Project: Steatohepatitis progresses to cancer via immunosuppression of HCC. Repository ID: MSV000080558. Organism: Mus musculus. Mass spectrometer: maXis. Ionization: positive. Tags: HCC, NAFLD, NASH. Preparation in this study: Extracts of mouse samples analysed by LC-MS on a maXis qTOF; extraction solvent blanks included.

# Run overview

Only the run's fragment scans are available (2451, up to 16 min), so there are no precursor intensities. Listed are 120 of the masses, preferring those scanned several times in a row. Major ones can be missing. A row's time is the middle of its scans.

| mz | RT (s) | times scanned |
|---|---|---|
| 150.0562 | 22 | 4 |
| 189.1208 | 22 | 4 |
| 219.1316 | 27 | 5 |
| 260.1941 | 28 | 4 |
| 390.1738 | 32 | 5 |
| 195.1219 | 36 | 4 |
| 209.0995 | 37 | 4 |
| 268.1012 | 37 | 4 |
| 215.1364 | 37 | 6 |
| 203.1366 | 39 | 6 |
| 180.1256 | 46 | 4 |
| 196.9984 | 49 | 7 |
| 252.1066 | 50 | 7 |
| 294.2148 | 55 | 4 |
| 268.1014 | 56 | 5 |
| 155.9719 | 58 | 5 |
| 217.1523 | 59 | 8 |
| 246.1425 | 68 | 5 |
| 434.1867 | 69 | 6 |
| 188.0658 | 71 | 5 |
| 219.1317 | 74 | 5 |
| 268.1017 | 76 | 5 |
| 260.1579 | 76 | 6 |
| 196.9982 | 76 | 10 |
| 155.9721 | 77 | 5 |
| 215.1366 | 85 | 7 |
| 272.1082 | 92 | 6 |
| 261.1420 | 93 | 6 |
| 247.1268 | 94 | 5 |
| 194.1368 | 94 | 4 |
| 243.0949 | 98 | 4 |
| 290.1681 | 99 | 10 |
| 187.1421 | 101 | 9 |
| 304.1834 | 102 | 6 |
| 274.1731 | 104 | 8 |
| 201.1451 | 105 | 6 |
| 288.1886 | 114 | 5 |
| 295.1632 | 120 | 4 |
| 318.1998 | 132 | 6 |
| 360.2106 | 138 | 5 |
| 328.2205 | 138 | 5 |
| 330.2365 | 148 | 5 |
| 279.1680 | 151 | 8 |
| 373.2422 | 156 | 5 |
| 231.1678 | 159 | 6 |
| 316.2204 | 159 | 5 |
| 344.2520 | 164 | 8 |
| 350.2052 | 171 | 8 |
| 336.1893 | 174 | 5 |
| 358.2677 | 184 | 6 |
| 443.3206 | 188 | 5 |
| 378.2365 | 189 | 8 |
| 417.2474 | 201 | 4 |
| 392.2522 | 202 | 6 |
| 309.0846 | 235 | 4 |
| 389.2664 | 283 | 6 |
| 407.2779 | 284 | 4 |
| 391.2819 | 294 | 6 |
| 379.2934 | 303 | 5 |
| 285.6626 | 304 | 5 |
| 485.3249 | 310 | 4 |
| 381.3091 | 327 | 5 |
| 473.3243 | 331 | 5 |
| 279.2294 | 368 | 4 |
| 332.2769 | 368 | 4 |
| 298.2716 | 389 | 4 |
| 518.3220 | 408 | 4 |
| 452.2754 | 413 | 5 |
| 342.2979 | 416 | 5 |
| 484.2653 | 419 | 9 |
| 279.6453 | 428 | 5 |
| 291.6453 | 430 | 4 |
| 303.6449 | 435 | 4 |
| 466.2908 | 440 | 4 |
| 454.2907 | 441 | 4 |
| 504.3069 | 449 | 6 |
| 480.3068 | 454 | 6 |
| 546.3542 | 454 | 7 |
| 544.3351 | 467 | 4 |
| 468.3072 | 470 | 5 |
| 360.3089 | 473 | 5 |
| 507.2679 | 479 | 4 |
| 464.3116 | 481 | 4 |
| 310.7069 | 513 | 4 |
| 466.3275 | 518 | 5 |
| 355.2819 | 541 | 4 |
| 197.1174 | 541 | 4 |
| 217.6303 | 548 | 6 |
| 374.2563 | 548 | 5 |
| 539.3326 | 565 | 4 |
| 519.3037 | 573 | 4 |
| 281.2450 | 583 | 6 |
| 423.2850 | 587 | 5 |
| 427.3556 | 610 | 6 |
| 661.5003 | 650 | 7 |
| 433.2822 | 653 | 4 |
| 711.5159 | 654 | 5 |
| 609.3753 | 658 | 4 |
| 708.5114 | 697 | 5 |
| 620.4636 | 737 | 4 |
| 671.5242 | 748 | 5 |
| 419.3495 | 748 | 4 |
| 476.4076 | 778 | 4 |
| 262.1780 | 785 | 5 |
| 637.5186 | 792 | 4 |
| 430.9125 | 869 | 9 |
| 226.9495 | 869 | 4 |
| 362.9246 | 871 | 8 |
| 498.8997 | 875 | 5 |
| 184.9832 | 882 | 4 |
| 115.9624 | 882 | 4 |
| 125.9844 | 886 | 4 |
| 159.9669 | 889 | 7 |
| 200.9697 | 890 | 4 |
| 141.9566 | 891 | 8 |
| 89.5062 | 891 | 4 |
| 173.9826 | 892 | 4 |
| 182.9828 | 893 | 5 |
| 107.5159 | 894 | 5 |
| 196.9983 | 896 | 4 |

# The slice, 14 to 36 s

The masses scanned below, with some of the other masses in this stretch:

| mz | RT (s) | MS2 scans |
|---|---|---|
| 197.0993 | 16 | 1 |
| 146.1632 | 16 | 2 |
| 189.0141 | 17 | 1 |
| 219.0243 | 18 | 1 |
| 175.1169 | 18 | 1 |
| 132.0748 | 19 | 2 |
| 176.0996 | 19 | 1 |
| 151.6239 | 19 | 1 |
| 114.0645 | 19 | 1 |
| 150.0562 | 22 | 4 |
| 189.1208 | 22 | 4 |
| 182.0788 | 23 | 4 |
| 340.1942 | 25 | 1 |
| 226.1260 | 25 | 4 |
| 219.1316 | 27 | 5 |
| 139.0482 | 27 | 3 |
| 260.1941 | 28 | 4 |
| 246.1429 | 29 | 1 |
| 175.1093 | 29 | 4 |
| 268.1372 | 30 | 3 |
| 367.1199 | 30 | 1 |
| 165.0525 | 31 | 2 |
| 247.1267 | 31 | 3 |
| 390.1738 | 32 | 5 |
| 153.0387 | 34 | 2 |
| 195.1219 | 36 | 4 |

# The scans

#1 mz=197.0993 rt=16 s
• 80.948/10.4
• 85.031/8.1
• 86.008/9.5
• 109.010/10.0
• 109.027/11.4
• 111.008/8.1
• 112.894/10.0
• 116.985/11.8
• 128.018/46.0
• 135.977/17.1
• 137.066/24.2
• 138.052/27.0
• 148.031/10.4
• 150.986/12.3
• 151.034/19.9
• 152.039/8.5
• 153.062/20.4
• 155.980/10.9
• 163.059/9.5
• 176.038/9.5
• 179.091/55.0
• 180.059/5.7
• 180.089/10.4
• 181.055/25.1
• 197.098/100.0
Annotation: Tentative composition C6H14N4NaO2+. A better scan would help confirm this.

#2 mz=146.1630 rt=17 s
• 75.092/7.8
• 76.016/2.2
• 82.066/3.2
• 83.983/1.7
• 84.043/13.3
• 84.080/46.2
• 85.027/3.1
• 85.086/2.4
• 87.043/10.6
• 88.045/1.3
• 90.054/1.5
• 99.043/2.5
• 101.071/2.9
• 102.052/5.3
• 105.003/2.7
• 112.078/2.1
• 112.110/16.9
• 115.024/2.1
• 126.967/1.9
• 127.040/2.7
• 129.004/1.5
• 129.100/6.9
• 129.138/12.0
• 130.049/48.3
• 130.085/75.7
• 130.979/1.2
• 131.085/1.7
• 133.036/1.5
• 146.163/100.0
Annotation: The ion is C7H20N3+.

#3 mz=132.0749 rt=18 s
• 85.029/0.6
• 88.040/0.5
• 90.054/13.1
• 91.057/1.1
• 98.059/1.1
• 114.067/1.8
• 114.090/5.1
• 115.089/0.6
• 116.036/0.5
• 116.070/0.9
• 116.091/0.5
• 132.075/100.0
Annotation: Tentatively Creatine, CN(CC(=O)O)C(=N)N or a related isomer (C4H9N3O2, [M+H]+). Class: Carboxylic acids and derivatives.
Annotated peaks: m/z 88.040 C3H6NO2+ (loss of CH4N2) | m/z 90.054 C3H8NO2+ (loss of CH2N2) | m/z 114.067 C4H8N3O+ (loss of H2O) | m/z 132.075 precursor
Ranked candidates for C4H9N3O2 [M+H]+: Creatine, CN(CC(=O)O)C(=N)N 0.47 | 2-carbamimidamidopropanoic acid, CC(NC(=N)N)C(=O)O 0.03 | other 0.50

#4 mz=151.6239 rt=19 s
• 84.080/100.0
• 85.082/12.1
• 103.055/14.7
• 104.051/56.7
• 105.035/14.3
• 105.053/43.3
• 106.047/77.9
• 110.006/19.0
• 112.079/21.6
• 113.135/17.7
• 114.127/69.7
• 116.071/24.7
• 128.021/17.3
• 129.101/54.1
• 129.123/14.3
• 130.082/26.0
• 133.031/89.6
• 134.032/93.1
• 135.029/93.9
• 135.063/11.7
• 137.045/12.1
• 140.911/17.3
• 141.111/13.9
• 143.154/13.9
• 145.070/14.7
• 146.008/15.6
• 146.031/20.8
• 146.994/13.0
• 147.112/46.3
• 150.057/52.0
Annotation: Formula: undetermined. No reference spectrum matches.

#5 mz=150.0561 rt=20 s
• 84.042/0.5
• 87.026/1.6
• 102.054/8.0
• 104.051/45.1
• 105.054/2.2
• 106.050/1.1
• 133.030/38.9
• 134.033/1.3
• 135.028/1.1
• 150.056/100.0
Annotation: Mass differences fit NH3 to 133.030, CH2O2 to 104.051, CH4S to 102.054. By mass alone: 102.054 C4H8NO2+. Formula: undetermined. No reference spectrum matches.

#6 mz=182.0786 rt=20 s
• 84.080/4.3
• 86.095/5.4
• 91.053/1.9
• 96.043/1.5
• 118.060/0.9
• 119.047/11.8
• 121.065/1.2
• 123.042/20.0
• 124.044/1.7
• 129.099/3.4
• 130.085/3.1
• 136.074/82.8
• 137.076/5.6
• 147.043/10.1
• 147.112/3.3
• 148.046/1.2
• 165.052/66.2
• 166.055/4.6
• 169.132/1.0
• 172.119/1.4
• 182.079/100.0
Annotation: Mass differences fit NH3 to 165.052, CH2O2 to 136.074. By mass alone: 86.095 C5H12N+, 84.080 C5H10N+. Tentative formulas, best first: C7H13NNaO3+ 0.35. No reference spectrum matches.

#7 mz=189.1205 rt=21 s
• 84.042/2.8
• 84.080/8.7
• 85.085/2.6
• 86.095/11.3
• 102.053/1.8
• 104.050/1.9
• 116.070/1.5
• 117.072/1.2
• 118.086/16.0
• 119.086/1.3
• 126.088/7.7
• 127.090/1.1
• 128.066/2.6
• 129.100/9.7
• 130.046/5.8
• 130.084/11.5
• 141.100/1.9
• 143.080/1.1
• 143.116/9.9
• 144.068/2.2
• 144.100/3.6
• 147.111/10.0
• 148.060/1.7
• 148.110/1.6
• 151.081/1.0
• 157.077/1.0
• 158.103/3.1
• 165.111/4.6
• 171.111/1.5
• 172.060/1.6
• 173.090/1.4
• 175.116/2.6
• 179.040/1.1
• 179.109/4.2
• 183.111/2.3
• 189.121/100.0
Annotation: Mass differences fit CH3NO to 144.100, CH2O2 to 143.116, C3H9N to 130.046, C2H4O2 to 129.100. By mass alone: 147.111 C6H15N2O2+, 116.070 C5H10NO2+, 102.053 C4H8NO2+, 86.095 C5H12N+. Commonly read as 86.095 (leucine or isoleucine immonium), though other structures fit. Formula: undetermined. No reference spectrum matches.

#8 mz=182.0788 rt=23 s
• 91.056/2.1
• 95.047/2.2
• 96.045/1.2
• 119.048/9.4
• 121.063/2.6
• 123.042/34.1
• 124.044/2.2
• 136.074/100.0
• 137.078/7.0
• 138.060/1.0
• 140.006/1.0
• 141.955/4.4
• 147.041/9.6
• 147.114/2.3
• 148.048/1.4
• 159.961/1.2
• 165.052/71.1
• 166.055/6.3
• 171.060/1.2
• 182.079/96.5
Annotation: Mass differences fit NH3 to 165.052, CH2O2 to 136.074. Tentative formulas, best first: C7H13NNaO3+ 0.34. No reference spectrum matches.

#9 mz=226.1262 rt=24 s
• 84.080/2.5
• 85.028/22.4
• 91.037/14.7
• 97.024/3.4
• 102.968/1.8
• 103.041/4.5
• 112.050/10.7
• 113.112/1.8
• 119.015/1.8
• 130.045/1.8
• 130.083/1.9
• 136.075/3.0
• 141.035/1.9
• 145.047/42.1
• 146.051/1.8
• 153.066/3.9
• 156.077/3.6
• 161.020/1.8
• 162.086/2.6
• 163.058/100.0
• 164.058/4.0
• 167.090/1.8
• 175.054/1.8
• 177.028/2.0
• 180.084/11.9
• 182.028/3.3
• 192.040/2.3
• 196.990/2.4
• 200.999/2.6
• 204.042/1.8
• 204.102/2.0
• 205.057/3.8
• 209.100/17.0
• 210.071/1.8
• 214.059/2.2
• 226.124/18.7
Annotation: Tentative composition C8H20NO6+. A better scan would help confirm this. Some main peaks are unassigned, so the spectrum may be mixed.

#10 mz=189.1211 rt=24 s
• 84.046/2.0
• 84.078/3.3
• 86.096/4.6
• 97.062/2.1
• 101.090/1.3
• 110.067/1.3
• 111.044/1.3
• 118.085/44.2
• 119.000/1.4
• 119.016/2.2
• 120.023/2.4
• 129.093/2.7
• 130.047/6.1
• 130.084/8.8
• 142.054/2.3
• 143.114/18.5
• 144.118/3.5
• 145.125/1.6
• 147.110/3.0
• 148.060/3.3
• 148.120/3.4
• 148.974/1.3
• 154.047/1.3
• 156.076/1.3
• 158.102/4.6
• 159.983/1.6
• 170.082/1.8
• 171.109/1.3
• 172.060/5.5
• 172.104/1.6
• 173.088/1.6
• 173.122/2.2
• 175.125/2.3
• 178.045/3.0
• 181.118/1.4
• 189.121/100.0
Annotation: Likely formula C8H16N2O3 ([M+H]+, ion C8H17N2O3+). A better scan would help confirm this.
Annotated peaks: m/z 86.096 C5H12N+ | m/z 118.085 C5H12NO2+ (loss of C3H5NO) | m/z 189.121 precursor
Ranked candidates for C8H16N2O3 [M+H]+: Ala-Val, CC(N)C(=O)NC(C(=O)O)C(C)C 0.12 | 2-(3-aminopropanoylamino)-3-methylbutanoic acid, CC(C)C(NC(=O)CCN)C(=O)O 0.10 | N-alpha-acetyllysine, CC(=O)NC(CCCCN)C(=O)O 0.03 | other 0.75

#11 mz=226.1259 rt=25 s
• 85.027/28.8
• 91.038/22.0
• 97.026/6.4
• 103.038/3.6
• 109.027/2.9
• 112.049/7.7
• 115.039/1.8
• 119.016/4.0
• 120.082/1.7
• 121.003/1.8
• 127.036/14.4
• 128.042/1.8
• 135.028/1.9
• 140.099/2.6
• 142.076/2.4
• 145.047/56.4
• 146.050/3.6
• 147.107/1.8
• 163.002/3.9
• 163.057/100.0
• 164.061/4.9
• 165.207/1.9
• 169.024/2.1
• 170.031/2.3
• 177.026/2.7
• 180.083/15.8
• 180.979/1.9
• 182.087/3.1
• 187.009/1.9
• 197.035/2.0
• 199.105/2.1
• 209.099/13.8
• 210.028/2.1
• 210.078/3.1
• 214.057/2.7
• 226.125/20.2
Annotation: Tentative composition C8H20NO6+. A better scan would help confirm this. Some main peaks are unassigned, so the spectrum may be mixed.

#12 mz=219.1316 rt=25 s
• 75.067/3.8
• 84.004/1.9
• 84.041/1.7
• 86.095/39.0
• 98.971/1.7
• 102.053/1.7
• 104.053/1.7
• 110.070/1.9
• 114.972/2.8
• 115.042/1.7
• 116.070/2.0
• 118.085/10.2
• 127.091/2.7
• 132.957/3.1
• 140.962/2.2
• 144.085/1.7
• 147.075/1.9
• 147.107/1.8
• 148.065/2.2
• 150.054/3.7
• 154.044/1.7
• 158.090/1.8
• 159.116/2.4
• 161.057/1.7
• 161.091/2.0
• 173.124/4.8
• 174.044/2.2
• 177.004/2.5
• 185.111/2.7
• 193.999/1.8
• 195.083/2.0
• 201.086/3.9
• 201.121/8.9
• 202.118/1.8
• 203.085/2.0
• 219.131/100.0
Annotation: Mass differences fit H2O to 201.121. By mass alone: 161.091 C6H13N2O3+, 118.085 C5H12NO2+, 116.070 C5H10NO2+. Formula: undetermined. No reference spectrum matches.

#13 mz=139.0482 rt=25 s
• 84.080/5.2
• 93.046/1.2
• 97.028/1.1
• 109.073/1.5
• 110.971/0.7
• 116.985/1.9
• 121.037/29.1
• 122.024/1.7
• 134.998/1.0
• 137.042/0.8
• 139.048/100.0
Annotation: Mass differences fit H2O to 121.037. Tentative formulas, best first: C4H8N2NaO2+ 0.11. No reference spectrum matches.

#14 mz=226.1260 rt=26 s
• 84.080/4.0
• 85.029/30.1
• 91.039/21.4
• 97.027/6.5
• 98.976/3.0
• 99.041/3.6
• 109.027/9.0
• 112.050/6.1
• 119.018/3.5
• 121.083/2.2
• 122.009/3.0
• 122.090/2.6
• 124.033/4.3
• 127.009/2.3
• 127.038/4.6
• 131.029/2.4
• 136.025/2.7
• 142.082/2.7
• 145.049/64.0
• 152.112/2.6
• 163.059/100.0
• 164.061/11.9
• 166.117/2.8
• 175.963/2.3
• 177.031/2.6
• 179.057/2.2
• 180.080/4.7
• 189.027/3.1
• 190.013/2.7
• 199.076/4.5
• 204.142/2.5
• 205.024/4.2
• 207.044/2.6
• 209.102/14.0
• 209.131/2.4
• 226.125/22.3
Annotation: Tentatively Eleutheroside C, CCOC1OC(CO)C(O)C(O)C1O or a related isomer (C8H16O6, [M+NH4]+).
Annotated peaks: m/z 85.029 C4H5O2+ | m/z 91.039 C3H7O3+ | m/z 97.027 C5H5O2+ | m/z 109.027 C6H5O2+ | m/z 127.038 C6H7O3+ | m/z 145.049 C6H9O4+ | m/z 163.059 C6H11O5+ | m/z 209.102 C8H17O6+ (loss of NH3)

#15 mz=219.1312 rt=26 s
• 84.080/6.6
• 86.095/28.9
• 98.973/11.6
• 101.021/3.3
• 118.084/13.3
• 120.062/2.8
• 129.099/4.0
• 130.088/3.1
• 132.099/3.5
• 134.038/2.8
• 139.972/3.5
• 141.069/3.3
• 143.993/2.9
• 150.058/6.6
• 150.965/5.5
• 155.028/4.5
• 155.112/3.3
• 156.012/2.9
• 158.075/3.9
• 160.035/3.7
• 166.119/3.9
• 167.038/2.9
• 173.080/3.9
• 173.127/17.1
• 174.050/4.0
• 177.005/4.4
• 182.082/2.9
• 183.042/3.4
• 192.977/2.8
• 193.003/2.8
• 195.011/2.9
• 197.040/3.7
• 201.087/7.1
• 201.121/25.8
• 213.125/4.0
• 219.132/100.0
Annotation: Mass differences fit H2O to 201.121. By mass alone: 86.095 C5H12N+, 84.080 C5H10N+. Commonly read as 86.095 (leucine or isoleucine immonium), 84.080 (lysine or pipecolate immonium), though other structures fit. Formula: undetermined. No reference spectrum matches.

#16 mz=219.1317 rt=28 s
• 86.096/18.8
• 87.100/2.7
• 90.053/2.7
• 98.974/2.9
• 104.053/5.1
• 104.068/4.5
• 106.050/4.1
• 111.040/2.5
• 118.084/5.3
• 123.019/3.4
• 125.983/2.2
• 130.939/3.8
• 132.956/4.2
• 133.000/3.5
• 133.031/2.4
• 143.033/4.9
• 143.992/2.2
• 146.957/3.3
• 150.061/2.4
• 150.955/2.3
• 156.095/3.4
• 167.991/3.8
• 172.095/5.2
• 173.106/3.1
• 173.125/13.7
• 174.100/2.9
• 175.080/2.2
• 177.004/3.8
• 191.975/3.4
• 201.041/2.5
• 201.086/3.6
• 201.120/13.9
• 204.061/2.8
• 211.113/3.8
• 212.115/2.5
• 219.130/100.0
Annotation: Mass differences fit H2O to 201.120, CH2O2 to 173.125. By mass alone: 106.050 C3H8NO3+, 90.053 C3H8NO2+, 86.096 C5H12N+. Commonly read as 86.096 (leucine or isoleucine immonium), though other structures fit. Formula: undetermined. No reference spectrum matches.

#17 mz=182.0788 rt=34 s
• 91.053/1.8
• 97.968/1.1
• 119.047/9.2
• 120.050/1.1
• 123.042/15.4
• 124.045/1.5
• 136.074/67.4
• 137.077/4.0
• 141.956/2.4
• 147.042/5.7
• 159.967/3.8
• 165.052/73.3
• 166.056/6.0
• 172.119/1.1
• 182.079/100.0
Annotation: Mass differences fit NH3 to 165.052, CH2O2 to 136.074. Tentative formulas, best first: C7H13NNaO3+ 0.35. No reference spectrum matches.

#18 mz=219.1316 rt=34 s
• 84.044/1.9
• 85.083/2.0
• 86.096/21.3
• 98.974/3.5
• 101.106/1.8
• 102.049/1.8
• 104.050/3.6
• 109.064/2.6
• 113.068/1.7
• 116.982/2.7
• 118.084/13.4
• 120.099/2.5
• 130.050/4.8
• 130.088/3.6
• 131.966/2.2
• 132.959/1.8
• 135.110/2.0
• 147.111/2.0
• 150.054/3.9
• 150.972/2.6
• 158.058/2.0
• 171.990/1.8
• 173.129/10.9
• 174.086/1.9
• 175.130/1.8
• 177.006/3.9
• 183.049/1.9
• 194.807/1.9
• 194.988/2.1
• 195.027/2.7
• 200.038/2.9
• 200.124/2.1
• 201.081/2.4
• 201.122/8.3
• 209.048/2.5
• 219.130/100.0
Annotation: Mass differences fit H2O to 201.122. By mass alone: 101.106 C5H13N2+, 86.096 C5H12N+. Commonly read as 86.096 (leucine or isoleucine immonium), though other structures fit. Formula: undetermined. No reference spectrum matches.

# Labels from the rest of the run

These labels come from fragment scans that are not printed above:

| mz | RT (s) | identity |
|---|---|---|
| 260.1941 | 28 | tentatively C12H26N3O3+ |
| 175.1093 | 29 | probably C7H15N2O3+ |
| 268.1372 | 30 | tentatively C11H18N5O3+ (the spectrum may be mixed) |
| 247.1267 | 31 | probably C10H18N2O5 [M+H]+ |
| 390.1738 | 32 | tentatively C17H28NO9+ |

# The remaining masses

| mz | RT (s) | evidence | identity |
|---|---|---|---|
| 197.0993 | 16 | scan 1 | tentatively C6H14N4NaO2+ |
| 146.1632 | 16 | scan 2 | probably C7H20N3+ |
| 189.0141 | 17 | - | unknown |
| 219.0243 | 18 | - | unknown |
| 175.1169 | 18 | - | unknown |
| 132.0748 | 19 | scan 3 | tentatively Creatine or an isomer, C4H9N3O2 [M+H]+ |
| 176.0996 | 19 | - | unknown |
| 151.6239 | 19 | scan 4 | unknown |
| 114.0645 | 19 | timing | probably [M+H-H2O]+ of the molecule that gives 132.0748 (tentatively Creatine or an isomer) |
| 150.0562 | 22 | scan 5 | unknown |
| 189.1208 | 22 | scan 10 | probably C8H16N2O3 [M+H]+ |
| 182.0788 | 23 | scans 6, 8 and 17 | unknown |
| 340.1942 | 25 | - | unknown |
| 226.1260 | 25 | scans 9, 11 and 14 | tentatively Eleutheroside C or an isomer, C8H16O6 [M+NH4]+ |
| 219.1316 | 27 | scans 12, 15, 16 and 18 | unknown |
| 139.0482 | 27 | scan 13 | unknown |
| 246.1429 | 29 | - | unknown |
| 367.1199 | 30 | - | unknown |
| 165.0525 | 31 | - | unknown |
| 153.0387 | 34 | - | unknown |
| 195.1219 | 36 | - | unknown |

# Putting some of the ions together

- At 19 s, 2 masses probably come from one molecule, tentatively Creatine or an isomer (C4H9N3O2): 132.0748 [M+H]+ and 114.0645 [M+H-H2O]+.